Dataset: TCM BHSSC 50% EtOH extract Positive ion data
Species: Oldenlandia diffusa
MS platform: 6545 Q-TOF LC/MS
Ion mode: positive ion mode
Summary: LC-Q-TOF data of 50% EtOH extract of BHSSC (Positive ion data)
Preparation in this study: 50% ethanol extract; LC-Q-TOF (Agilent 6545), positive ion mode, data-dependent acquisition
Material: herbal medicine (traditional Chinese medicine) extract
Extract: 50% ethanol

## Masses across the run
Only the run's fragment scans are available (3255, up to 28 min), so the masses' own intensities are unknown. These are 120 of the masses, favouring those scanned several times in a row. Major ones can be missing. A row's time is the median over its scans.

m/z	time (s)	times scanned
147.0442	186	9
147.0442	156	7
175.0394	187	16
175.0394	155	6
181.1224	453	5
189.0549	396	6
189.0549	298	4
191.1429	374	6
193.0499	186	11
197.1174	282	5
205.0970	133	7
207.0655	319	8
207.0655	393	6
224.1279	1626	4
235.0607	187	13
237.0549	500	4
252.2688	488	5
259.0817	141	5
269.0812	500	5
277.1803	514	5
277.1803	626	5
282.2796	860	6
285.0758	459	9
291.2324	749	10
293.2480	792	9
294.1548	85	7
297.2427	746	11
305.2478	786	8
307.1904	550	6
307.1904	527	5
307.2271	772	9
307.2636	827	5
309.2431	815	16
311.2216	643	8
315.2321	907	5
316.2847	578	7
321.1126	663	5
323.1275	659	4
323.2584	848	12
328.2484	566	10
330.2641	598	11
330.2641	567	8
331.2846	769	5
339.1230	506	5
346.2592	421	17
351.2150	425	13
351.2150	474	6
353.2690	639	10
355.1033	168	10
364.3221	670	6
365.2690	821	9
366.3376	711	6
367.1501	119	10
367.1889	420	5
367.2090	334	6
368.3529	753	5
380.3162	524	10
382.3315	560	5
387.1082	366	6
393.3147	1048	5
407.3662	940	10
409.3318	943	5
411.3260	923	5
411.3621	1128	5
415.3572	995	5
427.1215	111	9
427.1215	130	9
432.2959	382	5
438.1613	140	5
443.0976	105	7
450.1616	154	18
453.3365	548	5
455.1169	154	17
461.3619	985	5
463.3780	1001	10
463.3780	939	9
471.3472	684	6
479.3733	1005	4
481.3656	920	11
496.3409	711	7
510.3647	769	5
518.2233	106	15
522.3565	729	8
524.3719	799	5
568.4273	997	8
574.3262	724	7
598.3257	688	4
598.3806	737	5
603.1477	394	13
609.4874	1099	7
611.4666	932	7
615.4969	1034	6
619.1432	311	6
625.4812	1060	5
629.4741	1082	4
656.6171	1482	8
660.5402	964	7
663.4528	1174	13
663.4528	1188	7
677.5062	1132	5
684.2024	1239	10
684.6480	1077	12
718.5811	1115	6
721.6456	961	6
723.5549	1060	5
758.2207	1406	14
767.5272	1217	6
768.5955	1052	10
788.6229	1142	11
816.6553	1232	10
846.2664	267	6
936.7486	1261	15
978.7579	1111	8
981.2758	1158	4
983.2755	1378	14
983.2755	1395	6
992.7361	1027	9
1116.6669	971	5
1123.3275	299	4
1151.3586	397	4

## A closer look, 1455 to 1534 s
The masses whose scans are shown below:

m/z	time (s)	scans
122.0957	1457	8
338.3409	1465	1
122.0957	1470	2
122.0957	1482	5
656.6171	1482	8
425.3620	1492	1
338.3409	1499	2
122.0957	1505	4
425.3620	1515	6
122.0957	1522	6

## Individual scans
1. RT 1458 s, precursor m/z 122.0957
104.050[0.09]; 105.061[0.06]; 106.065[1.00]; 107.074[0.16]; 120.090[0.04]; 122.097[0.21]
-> Tentatively N,N-Dimethylaniline, CN(C)c1ccccc1 (C8H11N, [M+H]+). Likely class: Pyridines and derivatives. This scan alone may not settle the call.
Possible structures for C8H11N [M+H]+ (probability):
- N,N-Dimethylaniline, CN(C)c1ccccc1: 0.55
- 2,4,6-Trimethylpyridine, Cc1cc(C)nc(C)c1: 0.05
- other: 0.40
Fragment ions:
- 106.065: C7H8N+

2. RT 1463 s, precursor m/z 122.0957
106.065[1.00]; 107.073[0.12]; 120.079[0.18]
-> Tentatively N,N-Dimethylaniline, CN(C)c1ccccc1 (C8H11N, [M+H]+). Likely class: Pyridines and derivatives.
Possible structures for C8H11N [M+H]+ (probability):
- N,N-Dimethylaniline, CN(C)c1ccccc1: 0.58
- 2,4,6-Trimethylpyridine, Cc1cc(C)nc(C)c1: 0.05
- other: 0.37
Fragment ions:
- 107.073: C7H9N+•
- 106.065: C7H8N+

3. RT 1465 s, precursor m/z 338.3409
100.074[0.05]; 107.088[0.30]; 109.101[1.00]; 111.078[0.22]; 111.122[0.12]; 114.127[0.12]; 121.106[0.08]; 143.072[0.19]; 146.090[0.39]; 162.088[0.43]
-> By mass alone: 114.127 C7H16N+, 109.101 C8H13+. No confident formula. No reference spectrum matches.

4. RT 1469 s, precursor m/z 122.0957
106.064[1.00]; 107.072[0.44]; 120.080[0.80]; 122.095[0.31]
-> Tentatively N,N-Dimethylaniline, CN(C)c1ccccc1 (C8H11N, [M+H]+). Likely class: Pyridines and derivatives.
Possible structures for C8H11N [M+H]+ (probability):
- N,N-Dimethylaniline, CN(C)c1ccccc1: 0.58
- 2,4,6-Trimethylpyridine, Cc1cc(C)nc(C)c1: 0.05
- other: 0.37
Fragment ions:
- 122.095: precursor
- 107.072: C7H9N+•
- 106.064: C7H8N+

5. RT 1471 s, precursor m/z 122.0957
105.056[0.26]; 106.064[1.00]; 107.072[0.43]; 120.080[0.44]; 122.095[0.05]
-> Tentatively N,N-Dimethylaniline, CN(C)c1ccccc1 (C8H11N, [M+H]+). Likely class: Pyridines and derivatives.
Possible structures for C8H11N [M+H]+ (probability):
- N,N-Dimethylaniline, CN(C)c1ccccc1: 0.58
- 2,4,6-Trimethylpyridine, Cc1cc(C)nc(C)c1: 0.05
- other: 0.37
Fragment ions:
- 107.072: C7H9N+•
- 106.064: C7H8N+

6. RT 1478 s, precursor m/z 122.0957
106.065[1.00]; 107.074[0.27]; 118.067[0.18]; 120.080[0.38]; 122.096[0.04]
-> Tentatively N,N-Dimethylaniline, CN(C)c1ccccc1 (C8H11N, [M+H]+). Likely class: Pyridines and derivatives.
Possible structures for C8H11N [M+H]+ (probability):
- N,N-Dimethylaniline, CN(C)c1ccccc1: 0.57
- 2,4,6-Trimethylpyridine, Cc1cc(C)nc(C)c1: 0.05
- other: 0.38
Fragment ions:
- 122.096: precursor
- 106.065: C7H8N+

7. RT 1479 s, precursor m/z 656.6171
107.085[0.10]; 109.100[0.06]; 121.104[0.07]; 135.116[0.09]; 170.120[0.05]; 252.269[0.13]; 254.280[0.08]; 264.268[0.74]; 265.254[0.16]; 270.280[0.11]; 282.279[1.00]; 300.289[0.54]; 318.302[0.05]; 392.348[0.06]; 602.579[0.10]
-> A weak lead: Cer 40:0;O4, C40H81NO5, [M+H]+.
Fragment ions:
- 300.289: C18H38NO2+
- 282.279: C18H36NO+
- 264.268: C18H34N+
- 252.269: C17H34N+
- 135.116: C10H15+
- 109.100: C8H13+
- 107.085: C8H11+

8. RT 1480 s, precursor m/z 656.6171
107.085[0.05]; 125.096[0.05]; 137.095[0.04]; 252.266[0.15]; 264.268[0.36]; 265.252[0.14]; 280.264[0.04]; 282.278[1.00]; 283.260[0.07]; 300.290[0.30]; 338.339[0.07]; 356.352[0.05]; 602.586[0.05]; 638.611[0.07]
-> A weak lead: Cer 40:0;O4, C40H81NO5, [M+H]+.
Fragment ions:
- 602.586: C40H76NO2+
- 356.352: C22H46NO2+
- 338.339: C22H44NO+
- 300.290: C18H38NO2+
- 282.278: C18H36NO+
- 280.264: C18H34NO+
- 265.252: C18H33O+
- 264.268: C18H34N+
- 252.266: C17H34N+
- 125.096: C8H13O+
- 107.085: C8H11+

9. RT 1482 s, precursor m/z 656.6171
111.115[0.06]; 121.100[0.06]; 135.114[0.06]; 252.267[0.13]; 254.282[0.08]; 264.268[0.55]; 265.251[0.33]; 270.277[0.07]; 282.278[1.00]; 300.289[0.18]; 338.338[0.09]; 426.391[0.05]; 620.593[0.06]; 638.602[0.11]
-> A weak lead: Cer 40:0;O4, C40H81NO5, [M+H]+.
Fragment ions:
- 638.602: C40H80NO4+
- 620.593: C40H78NO3+
- 426.391: C26H52NO3+
- 300.289: C18H38NO2+
- 282.278: C18H36NO+
- 270.277: C17H36NO+
- 265.251: C18H33O+
- 264.268: C18H34N+
- 254.282: C17H36N+
- 252.267: C17H34N+

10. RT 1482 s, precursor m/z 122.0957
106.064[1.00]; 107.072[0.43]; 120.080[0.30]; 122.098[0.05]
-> Tentatively N,N-Dimethylaniline, CN(C)c1ccccc1 (C8H11N, [M+H]+). Likely class: Pyridines and derivatives.
Possible structures for C8H11N [M+H]+ (probability):
- N,N-Dimethylaniline, CN(C)c1ccccc1: 0.59
- 2,4,6-Trimethylpyridine, Cc1cc(C)nc(C)c1: 0.05
- other: 0.36
Fragment ions:
- 107.072: C7H9N+•
- 106.064: C7H8N+

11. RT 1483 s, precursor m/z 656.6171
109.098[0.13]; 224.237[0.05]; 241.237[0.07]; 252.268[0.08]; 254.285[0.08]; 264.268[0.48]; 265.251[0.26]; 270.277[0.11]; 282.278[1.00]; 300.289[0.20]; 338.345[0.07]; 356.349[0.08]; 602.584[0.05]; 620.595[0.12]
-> A weak lead: Cer 40:0;O4, C40H81NO5, [M+H]+.
Fragment ions:
- 620.595: C40H78NO3+
- 602.584: C40H76NO2+
- 300.289: C18H38NO2+
- 282.278: C18H36NO+
- 270.277: C17H36NO+
- 265.251: C18H33O+
- 264.268: C18H34N+
- 252.268: C17H34N+
- 224.237: C15H30N+

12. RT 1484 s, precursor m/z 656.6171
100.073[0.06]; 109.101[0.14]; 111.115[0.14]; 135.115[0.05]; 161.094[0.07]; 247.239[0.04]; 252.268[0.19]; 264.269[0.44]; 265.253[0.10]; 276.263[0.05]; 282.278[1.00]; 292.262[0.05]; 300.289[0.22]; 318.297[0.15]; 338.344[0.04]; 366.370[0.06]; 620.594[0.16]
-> A weak lead: Cer 40:0;O4, C40H81NO5, [M+H]+.
Fragment ions:
- 620.594: C40H78NO3+
- 366.370: C24H48NO+
- 300.289: C18H38NO2+
- 292.262: C19H34NO+
- 282.278: C18H36NO+
- 265.253: C18H33O+
- 264.269: C18H34N+
- 252.268: C17H34N+
- 109.101: C8H13+

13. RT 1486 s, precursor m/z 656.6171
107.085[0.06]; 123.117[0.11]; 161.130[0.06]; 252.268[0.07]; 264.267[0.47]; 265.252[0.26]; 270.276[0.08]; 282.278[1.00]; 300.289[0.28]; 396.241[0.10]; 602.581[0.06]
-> A weak lead: Cer 40:0;O4, C40H81NO5, [M+H]+.
Fragment ions:
- 602.581: C40H76NO2+
- 300.289: C18H38NO2+
- 282.278: C18H36NO+
- 265.252: C18H33O+
- 264.267: C18H34N+
- 252.268: C17H34N+
- 123.117: C9H15+
- 107.085: C8H11+

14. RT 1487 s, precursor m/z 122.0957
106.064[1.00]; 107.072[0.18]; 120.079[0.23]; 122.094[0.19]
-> Tentatively N,N-Dimethylaniline, CN(C)c1ccccc1 (C8H11N, [M+H]+). Likely class: Pyridines and derivatives.
Possible structures for C8H11N [M+H]+ (probability):
- N,N-Dimethylaniline, CN(C)c1ccccc1: 0.58
- 2,4,6-Trimethylpyridine, Cc1cc(C)nc(C)c1: 0.05
- other: 0.37
Fragment ions:
- 107.072: C7H9N+•
- 106.064: C7H8N+

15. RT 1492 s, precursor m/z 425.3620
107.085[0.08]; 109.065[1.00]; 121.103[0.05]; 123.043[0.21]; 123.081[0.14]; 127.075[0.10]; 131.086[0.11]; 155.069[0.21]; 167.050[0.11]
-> [M+H]+ of C26H48O4; probably DINCH, CC(C)CCCCCCOC(=O)C1CCCCC1C(=O)OCCCCCCC(C)C or a near isomer. Likely class: Fatty Acyls.
Possible structures for C26H48O4 [M+H]+ (probability):
- DINCH, CC(C)CCCCCCOC(=O)C1CCCCC1C(=O)OCCCCCCC(C)C: 0.37
- bis(2,6-dimethylheptyl) cyclohexane-1,2-dicarboxylate, CC(C)CCCC(C)COC(=O)C1CCCCC1C(=O)OCC(C)CCCC(C)C: 0.03
- other: 0.60
Fragment ions:
- 155.069: C8H11O3+
- 131.086: C10H11+
- 127.075: C7H11O2+
- 109.065: C7H9O+
- 107.085: C8H11+

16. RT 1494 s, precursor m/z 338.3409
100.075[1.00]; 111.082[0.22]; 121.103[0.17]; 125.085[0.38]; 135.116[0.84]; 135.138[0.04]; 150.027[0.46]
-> Ion formula probably C22H44NO+.
Fragment ions:
- 135.116: C10H15+
- 100.075: C5H10NO+

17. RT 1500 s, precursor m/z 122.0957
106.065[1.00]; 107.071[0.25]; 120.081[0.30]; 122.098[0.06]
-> Tentatively N,N-Dimethylaniline, CN(C)c1ccccc1 (C8H11N, [M+H]+). Likely class: Pyridines and derivatives.
Possible structures for C8H11N [M+H]+ (probability):
- N,N-Dimethylaniline, CN(C)c1ccccc1: 0.58
- 2,4,6-Trimethylpyridine, Cc1cc(C)nc(C)c1: 0.05
- other: 0.37
Fragment ions:
- 106.065: C7H8N+

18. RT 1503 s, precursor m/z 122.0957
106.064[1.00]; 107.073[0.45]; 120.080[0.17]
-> Tentatively N,N-Dimethylaniline, CN(C)c1ccccc1 (C8H11N, [M+H]+). Likely class: Pyridines and derivatives.
Possible structures for C8H11N [M+H]+ (probability):
- N,N-Dimethylaniline, CN(C)c1ccccc1: 0.59
- 2,4,6-Trimethylpyridine, Cc1cc(C)nc(C)c1: 0.05
- other: 0.36
Fragment ions:
- 107.073: C7H9N+•
- 106.064: C7H8N+

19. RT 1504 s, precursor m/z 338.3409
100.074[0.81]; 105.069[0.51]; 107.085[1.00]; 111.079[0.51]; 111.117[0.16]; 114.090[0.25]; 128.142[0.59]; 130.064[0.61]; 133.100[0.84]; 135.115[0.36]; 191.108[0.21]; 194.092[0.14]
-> By mass alone: 130.064 C9H8N+, 128.142 C8H18N+, 111.117 C8H15+, 107.085 C8H11+, 105.069 C8H9+. Possible markers: 130.064 (indole methylene). No confident formula. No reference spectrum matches.

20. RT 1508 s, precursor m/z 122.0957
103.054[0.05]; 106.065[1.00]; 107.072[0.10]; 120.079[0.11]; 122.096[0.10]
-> Tentatively N,N-Dimethylaniline, CN(C)c1ccccc1 (C8H11N, [M+H]+). Likely class: Pyridines and derivatives.
Possible structures for C8H11N [M+H]+ (probability):
- N,N-Dimethylaniline, CN(C)c1ccccc1: 0.57
- 2,4,6-Trimethylpyridine, Cc1cc(C)nc(C)c1: 0.05
- other: 0.38
Fragment ions:
- 122.096: precursor
- 107.072: C7H9N+•
- 106.065: C7H8N+

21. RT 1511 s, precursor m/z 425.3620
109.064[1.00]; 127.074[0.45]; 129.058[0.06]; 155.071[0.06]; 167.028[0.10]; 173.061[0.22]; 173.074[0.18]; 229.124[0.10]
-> Ion formula probably C26H49O4+. This scan alone may not settle the call.
Fragment ions:
- 127.074: C7H11O2+
- 109.064: C7H9O+

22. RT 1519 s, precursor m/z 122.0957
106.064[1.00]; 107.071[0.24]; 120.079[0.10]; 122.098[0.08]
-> Tentatively N,N-Dimethylaniline, CN(C)c1ccccc1 (C8H11N, [M+H]+). Likely class: Pyridines and derivatives.
Possible structures for C8H11N [M+H]+ (probability):
- N,N-Dimethylaniline, CN(C)c1ccccc1: 0.58
- 2,4,6-Trimethylpyridine, Cc1cc(C)nc(C)c1: 0.05
- other: 0.37
Fragment ions:
- 106.064: C7H8N+

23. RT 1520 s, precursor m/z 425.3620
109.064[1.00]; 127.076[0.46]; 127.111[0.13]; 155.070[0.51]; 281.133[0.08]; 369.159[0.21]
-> [M+H]+ of C26H48O4; probably DINCH, CC(C)CCCCCCOC(=O)C1CCCCC1C(=O)OCCCCCCC(C)C or a near isomer. Likely class: Fatty Acyls.
Possible structures for C26H48O4 [M+H]+ (probability):
- DINCH, CC(C)CCCCCCOC(=O)C1CCCCC1C(=O)OCCCCCCC(C)C: 0.38
- bis(2,6-dimethylheptyl) cyclohexane-1,2-dicarboxylate, CC(C)CCCC(C)COC(=O)C1CCCCC1C(=O)OCC(C)CCCC(C)C: 0.03
- other: 0.59
Fragment ions:
- 155.070: C8H11O3+
- 127.111: C8H15O+
- 127.076: C7H11O2+
- 109.064: C7H9O+

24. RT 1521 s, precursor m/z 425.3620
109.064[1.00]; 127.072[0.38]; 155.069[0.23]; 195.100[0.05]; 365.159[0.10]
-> Ion formula probably C26H49O4+. This scan alone may not settle the call.
Fragment ions:
- 109.064: C7H9O+

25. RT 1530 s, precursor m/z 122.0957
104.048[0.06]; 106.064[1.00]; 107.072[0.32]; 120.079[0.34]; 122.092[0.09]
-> Tentatively N,N-Dimethylaniline, CN(C)c1ccccc1 (C8H11N, [M+H]+). Likely class: Pyridines and derivatives.
Possible structures for C8H11N [M+H]+ (probability):
- N,N-Dimethylaniline, CN(C)c1ccccc1: 0.58
- 2,4,6-Trimethylpyridine, Cc1cc(C)nc(C)c1: 0.05
- other: 0.37
Fragment ions:
- 107.072: C7H9N+•
- 106.064: C7H8N+

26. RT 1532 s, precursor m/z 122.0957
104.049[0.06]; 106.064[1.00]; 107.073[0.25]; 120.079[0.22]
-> Tentatively N,N-Dimethylaniline, CN(C)c1ccccc1 (C8H11N, [M+H]+). Likely class: Pyridines and derivatives.
Possible structures for C8H11N [M+H]+ (probability):
- N,N-Dimethylaniline, CN(C)c1ccccc1: 0.58
- 2,4,6-Trimethylpyridine, Cc1cc(C)nc(C)c1: 0.05
- other: 0.37
Fragment ions:
- 107.073: C7H9N+•
- 106.064: C7H8N+

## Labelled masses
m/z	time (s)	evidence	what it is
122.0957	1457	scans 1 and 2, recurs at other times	tentatively N,N-Dimethylaniline, C8H11N [M+H]+, usually a lab contaminant (perhaps background, or a peak's tail)
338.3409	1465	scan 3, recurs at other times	unassigned (perhaps background, or a peak's tail)
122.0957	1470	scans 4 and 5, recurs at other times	tentatively N,N-Dimethylaniline, C8H11N [M+H]+, usually a lab contaminant (perhaps background, or a peak's tail)
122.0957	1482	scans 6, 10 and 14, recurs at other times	tentatively N,N-Dimethylaniline, C8H11N [M+H]+, usually a lab contaminant (perhaps background, or a peak's tail)
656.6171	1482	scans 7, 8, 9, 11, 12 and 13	tentatively Cer 40:0;O4, C40H81NO5 [M+H]+
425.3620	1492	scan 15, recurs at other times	likely DINCH or an isomer, C26H48O4 [M+H]+, usually a lab contaminant (perhaps background, or a peak's tail)
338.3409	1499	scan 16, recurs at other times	tentatively C22H44NO+ (perhaps background, or a peak's tail)
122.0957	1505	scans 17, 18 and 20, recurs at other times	tentatively N,N-Dimethylaniline, C8H11N [M+H]+, usually a lab contaminant (perhaps background, or a peak's tail)
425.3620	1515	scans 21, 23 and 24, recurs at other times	likely DINCH or an isomer, C26H48O4 [M+H]+, usually a lab contaminant (perhaps background, or a peak's tail)
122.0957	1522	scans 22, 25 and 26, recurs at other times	tentatively N,N-Dimethylaniline, C8H11N [M+H]+, usually a lab contaminant (perhaps background, or a peak's tail)